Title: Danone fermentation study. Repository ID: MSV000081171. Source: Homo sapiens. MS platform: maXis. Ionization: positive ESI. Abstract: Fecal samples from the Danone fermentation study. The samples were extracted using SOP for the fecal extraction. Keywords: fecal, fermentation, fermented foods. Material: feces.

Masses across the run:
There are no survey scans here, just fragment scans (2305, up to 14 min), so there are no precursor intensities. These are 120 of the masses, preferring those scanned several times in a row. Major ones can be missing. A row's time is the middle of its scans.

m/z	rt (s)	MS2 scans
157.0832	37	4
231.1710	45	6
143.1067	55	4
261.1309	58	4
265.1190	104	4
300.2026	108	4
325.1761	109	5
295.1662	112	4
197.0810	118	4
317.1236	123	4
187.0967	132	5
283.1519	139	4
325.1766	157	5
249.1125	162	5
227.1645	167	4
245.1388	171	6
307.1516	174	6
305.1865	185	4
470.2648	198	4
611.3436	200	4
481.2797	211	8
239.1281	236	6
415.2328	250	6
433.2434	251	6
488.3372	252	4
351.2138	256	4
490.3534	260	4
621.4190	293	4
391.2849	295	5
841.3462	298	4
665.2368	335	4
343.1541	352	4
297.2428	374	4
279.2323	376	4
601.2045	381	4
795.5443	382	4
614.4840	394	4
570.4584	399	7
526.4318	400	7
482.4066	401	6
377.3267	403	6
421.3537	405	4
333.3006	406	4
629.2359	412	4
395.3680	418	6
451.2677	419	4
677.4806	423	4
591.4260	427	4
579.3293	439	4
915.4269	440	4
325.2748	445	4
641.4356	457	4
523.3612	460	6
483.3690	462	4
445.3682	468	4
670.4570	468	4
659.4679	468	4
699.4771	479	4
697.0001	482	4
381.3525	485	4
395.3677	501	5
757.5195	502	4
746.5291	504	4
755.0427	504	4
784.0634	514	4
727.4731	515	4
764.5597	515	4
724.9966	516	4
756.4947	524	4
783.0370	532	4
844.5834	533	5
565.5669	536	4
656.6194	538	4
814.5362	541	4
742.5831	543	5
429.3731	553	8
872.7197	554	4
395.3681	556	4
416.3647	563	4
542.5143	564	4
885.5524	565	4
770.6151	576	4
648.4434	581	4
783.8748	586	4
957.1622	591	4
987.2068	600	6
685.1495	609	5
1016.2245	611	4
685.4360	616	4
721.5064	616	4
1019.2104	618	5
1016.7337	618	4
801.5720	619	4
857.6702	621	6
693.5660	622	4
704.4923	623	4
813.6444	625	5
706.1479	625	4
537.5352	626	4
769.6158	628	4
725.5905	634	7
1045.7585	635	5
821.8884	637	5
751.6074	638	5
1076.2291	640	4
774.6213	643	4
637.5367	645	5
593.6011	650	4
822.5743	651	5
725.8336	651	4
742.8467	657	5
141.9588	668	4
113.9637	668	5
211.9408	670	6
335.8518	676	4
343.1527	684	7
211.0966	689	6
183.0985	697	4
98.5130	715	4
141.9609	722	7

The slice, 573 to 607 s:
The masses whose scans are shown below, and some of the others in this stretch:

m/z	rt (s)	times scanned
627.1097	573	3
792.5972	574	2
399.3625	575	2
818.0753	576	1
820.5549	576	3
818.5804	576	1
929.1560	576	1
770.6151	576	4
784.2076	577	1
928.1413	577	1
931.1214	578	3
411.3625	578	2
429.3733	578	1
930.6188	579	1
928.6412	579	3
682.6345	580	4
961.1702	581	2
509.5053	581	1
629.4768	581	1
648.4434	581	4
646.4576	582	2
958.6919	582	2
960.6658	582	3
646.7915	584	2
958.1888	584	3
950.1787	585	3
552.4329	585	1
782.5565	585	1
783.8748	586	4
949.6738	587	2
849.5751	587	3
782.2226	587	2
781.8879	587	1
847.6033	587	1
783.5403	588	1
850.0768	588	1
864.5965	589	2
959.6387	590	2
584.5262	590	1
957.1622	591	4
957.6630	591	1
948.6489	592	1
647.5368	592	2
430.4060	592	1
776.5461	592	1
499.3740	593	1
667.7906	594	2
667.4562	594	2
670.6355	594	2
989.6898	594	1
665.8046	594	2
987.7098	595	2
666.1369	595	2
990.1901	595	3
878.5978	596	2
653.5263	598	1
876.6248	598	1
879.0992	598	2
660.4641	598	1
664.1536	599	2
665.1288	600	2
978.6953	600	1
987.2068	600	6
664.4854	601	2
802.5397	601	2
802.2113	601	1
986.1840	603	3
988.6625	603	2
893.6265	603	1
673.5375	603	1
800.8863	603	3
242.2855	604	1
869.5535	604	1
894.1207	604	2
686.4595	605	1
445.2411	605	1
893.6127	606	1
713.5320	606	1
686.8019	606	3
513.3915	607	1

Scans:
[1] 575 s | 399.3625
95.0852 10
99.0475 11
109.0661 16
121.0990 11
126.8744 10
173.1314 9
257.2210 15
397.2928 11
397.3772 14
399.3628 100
The ion is C28H47O+. This scan alone may not settle the call.

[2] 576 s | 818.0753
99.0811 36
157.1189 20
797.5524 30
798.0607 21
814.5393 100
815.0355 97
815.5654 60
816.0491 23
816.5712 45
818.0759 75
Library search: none. Formula: undetermined. Fragments with one fitting formula: 99.0811 C6H11O+.

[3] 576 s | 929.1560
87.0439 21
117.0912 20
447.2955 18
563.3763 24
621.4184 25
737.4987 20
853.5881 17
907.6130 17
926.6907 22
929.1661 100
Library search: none. Formula: undetermined. Fragments with one fitting formula: 87.0439 C4H7O2+.

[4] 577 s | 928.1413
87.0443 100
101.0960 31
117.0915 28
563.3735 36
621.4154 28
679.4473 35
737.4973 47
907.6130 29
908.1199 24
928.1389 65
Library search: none. Formula: undetermined. Fragments with one fitting formula: 117.0915 C6H13O2+, 87.0443 C4H7O2+.

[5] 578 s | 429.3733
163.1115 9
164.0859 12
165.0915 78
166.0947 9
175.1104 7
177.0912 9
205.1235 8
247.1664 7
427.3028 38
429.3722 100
The ion is C29H49O2+. This scan alone may not settle the call. (p = 0.97).
Annotated peaks: 429.3722 C29H49O2+ (precursor); 205.1235 C13H17O2+; 177.0912 C11H13O2+; 165.0915 C10H13O2+; 163.1115 C11H15O+

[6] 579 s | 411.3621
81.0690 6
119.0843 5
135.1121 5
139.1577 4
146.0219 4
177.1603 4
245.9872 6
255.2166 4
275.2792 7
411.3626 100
The ion is C29H47O+. This scan alone may not settle the call.

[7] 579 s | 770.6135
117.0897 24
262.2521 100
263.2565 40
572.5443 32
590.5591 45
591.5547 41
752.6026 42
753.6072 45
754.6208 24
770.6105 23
The ion is C44H84NO9+. This scan alone may not settle the call.

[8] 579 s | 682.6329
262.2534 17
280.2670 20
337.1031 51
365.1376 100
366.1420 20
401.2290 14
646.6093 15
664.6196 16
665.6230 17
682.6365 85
The ion is C42H84NO5+.

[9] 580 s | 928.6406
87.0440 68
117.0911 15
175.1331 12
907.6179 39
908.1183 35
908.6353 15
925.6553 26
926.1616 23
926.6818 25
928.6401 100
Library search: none. Formula: undetermined. Precursor loses HF to 908.6353. Fragments with one fitting formula: 87.0440 C4H7O2+.

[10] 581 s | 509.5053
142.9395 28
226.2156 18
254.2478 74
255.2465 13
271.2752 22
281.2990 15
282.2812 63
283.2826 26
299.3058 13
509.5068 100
Tentative composition C32H65N2O2+. This scan alone may not settle the call.

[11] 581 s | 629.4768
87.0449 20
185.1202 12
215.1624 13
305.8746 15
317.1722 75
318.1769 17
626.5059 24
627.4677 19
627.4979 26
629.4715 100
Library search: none. Formula: undetermined. Fragments with one fitting formula: 87.0449 C4H7O2+.

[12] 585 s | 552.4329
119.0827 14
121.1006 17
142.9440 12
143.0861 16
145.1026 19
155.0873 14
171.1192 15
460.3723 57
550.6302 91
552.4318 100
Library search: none. Formula: undetermined. Fragments with one fitting formula: 143.0861 C11H11+, 121.1006 C9H13+.

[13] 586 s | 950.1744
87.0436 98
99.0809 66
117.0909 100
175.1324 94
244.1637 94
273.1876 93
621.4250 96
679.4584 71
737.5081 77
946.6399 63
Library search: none. Formula: undetermined. Fragments with one fitting formula: 99.0809 C6H11O+, 87.0436 C4H7O2+.

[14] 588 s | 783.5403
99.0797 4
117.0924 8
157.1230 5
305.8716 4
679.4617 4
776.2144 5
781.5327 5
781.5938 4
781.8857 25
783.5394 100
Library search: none. Formula: undetermined. Fragments with one fitting formula: 157.1230 C9H17O2+.

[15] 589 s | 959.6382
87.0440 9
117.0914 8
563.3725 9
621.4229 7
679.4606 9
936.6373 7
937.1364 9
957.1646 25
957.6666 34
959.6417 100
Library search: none. Formula: undetermined. Fragments with one fitting formula: 117.0914 C6H13O2+, 87.0440 C4H7O2+.

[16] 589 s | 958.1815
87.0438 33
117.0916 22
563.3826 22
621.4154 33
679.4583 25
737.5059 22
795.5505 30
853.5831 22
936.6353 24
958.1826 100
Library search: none. Formula: undetermined. Fragments with one fitting formula: 117.0916 C6H13O2+, 87.0438 C4H7O2+.

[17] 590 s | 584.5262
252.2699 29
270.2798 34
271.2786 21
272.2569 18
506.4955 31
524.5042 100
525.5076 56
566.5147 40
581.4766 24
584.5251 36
Tentative composition C35H70NO5+.

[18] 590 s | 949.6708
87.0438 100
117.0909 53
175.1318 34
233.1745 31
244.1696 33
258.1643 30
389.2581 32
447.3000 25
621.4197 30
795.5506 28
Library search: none. Formula: undetermined. Fragments with one fitting formula: 87.0438 C4H7O2+.

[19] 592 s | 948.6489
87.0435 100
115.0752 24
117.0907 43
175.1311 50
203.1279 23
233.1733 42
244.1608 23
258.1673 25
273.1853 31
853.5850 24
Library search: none. Formula: undetermined. Fragments with one fitting formula: 87.0435 C4H7O2+.

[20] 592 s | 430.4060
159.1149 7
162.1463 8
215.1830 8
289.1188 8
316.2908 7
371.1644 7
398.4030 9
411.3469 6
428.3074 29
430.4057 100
Tentative composition C29H52NO+. This scan alone may not settle the call.

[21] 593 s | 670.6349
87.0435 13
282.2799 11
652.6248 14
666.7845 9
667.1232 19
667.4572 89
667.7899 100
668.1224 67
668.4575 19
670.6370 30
Tentative composition C41H84NO5+. Some main peaks are unassigned, so the spectrum may be mixed.

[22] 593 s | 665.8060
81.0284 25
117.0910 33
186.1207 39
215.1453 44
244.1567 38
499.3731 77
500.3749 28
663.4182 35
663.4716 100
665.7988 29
Reads as inorganic or metal-containing ion. This scan alone may not settle the call. (p = 0.77)

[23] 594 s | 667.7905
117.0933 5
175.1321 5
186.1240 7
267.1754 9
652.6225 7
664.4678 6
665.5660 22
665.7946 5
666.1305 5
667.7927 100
Reads as inorganic or metal-containing ion. This scan alone may not settle the call. (p = 0.78)

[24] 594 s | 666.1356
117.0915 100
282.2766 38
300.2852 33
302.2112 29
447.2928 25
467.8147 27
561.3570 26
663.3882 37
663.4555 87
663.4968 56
Tentative composition C21H30N7O14P2+. This scan alone may not settle the call.

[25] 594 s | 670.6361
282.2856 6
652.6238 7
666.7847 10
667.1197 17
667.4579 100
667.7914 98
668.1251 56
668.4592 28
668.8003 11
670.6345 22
Tentative composition C41H84NO5+. Some main peaks are unassigned, so the spectrum may be mixed.

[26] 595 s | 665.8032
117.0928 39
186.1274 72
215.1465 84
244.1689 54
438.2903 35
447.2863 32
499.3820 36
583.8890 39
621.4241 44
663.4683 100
Reads as inorganic or metal-containing ion. This scan alone may not settle the call. (p = 0.78)

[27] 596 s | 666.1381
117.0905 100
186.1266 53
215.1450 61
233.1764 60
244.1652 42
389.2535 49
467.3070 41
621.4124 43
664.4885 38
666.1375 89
Reads as inorganic or metal-containing ion. This scan alone may not settle the call. (p = 0.78)

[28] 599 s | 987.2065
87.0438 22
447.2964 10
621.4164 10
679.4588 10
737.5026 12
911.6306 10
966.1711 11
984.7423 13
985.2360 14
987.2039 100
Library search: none. Formula: undetermined. Fragments with one fitting formula: 87.0438 C4H7O2+.

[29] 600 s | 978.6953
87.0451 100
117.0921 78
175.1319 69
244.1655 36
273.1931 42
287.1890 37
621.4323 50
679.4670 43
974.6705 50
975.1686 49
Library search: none. Formula: undetermined. Fragments with one fitting formula: 117.0921 C6H13O2+, 87.0451 C4H7O2+.

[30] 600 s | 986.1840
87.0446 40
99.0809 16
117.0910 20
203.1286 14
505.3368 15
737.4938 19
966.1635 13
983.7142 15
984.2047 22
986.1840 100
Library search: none. Formula: undetermined. Fragments with one fitting formula: 99.0809 C6H11O+, 87.0446 C4H7O2+.

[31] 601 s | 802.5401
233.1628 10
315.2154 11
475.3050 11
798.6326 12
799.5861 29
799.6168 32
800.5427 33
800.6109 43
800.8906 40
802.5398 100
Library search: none. Formula: undetermined.

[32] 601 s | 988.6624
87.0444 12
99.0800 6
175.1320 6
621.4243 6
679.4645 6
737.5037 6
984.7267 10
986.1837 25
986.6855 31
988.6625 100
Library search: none. Formula: undetermined. Fragments with one fitting formula: 87.0444 C4H7O2+.

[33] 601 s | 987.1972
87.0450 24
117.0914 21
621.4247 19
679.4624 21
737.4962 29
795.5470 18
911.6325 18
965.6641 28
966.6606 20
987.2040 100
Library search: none. Formula: undetermined. Fragments with one fitting formula: 117.0914 C6H13O2+, 87.0450 C4H7O2+.

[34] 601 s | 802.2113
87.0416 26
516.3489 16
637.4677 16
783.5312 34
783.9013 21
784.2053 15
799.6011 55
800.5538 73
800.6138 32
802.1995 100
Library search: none. Formula: undetermined. Precursor loses H2O to 784.2053.

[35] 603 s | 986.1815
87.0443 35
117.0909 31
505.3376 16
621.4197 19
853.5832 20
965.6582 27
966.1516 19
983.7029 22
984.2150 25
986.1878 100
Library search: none. Formula: undetermined. Fragments with one fitting formula: 87.0443 C4H7O2+.

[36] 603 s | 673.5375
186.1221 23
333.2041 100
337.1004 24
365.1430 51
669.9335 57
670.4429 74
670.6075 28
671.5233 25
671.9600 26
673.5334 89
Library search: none. Formula: undetermined.

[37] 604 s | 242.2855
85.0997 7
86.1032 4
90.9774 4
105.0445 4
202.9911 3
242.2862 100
Tentative composition C16H36N+. This scan alone may not settle the call.

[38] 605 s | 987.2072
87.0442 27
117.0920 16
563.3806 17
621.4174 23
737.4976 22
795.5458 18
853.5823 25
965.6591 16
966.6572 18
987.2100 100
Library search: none. Formula: undetermined. Fragments with one fitting formula: 117.0920 C6H13O2+, 87.0442 C4H7O2+.

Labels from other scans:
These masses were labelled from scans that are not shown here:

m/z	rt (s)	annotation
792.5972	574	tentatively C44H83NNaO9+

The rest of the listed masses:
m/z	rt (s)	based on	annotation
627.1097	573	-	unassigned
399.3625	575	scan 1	probably C28H47O+
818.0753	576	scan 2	unassigned
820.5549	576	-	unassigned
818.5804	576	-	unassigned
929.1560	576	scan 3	unassigned
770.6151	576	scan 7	probably C44H84NO9+
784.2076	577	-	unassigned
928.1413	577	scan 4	unassigned
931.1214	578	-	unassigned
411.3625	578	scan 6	probably C29H47O+
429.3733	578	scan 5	probably C29H49O2+
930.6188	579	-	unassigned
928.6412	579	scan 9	unassigned
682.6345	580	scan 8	probably C42H84NO5+
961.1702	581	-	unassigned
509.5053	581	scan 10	tentatively C32H65N2O2+
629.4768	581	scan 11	unassigned
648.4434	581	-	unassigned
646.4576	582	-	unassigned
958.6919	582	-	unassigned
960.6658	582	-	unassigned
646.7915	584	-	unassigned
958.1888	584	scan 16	unassigned
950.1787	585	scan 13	unassigned
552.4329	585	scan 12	unassigned
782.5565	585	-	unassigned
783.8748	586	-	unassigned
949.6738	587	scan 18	unassigned
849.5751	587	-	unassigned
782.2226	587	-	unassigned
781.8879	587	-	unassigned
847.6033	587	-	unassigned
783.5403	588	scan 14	unassigned
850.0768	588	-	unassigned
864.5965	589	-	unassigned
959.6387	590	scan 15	unassigned
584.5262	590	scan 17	tentatively C35H70NO5+
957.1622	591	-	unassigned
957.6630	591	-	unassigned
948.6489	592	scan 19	unassigned
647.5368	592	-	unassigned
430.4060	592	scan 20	tentatively C29H52NO+
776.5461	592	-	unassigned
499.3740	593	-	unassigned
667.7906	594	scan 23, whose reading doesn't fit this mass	unassigned
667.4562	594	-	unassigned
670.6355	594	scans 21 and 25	tentatively C41H84NO5+ (the spectrum may be mixed)
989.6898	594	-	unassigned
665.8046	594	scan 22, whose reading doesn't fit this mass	unassigned
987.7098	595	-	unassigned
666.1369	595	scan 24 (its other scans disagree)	tentatively C21H30N7O14P2+
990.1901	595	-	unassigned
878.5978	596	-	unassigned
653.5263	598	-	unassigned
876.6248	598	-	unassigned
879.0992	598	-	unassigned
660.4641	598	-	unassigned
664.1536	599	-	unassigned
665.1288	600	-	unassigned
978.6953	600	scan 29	unassigned
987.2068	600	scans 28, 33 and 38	unassigned
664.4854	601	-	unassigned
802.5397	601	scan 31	unassigned
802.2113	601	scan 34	unassigned
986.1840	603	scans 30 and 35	unassigned
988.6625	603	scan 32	unassigned
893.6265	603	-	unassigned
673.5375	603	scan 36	unassigned
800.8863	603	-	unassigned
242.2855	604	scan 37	tentatively C16H36N+
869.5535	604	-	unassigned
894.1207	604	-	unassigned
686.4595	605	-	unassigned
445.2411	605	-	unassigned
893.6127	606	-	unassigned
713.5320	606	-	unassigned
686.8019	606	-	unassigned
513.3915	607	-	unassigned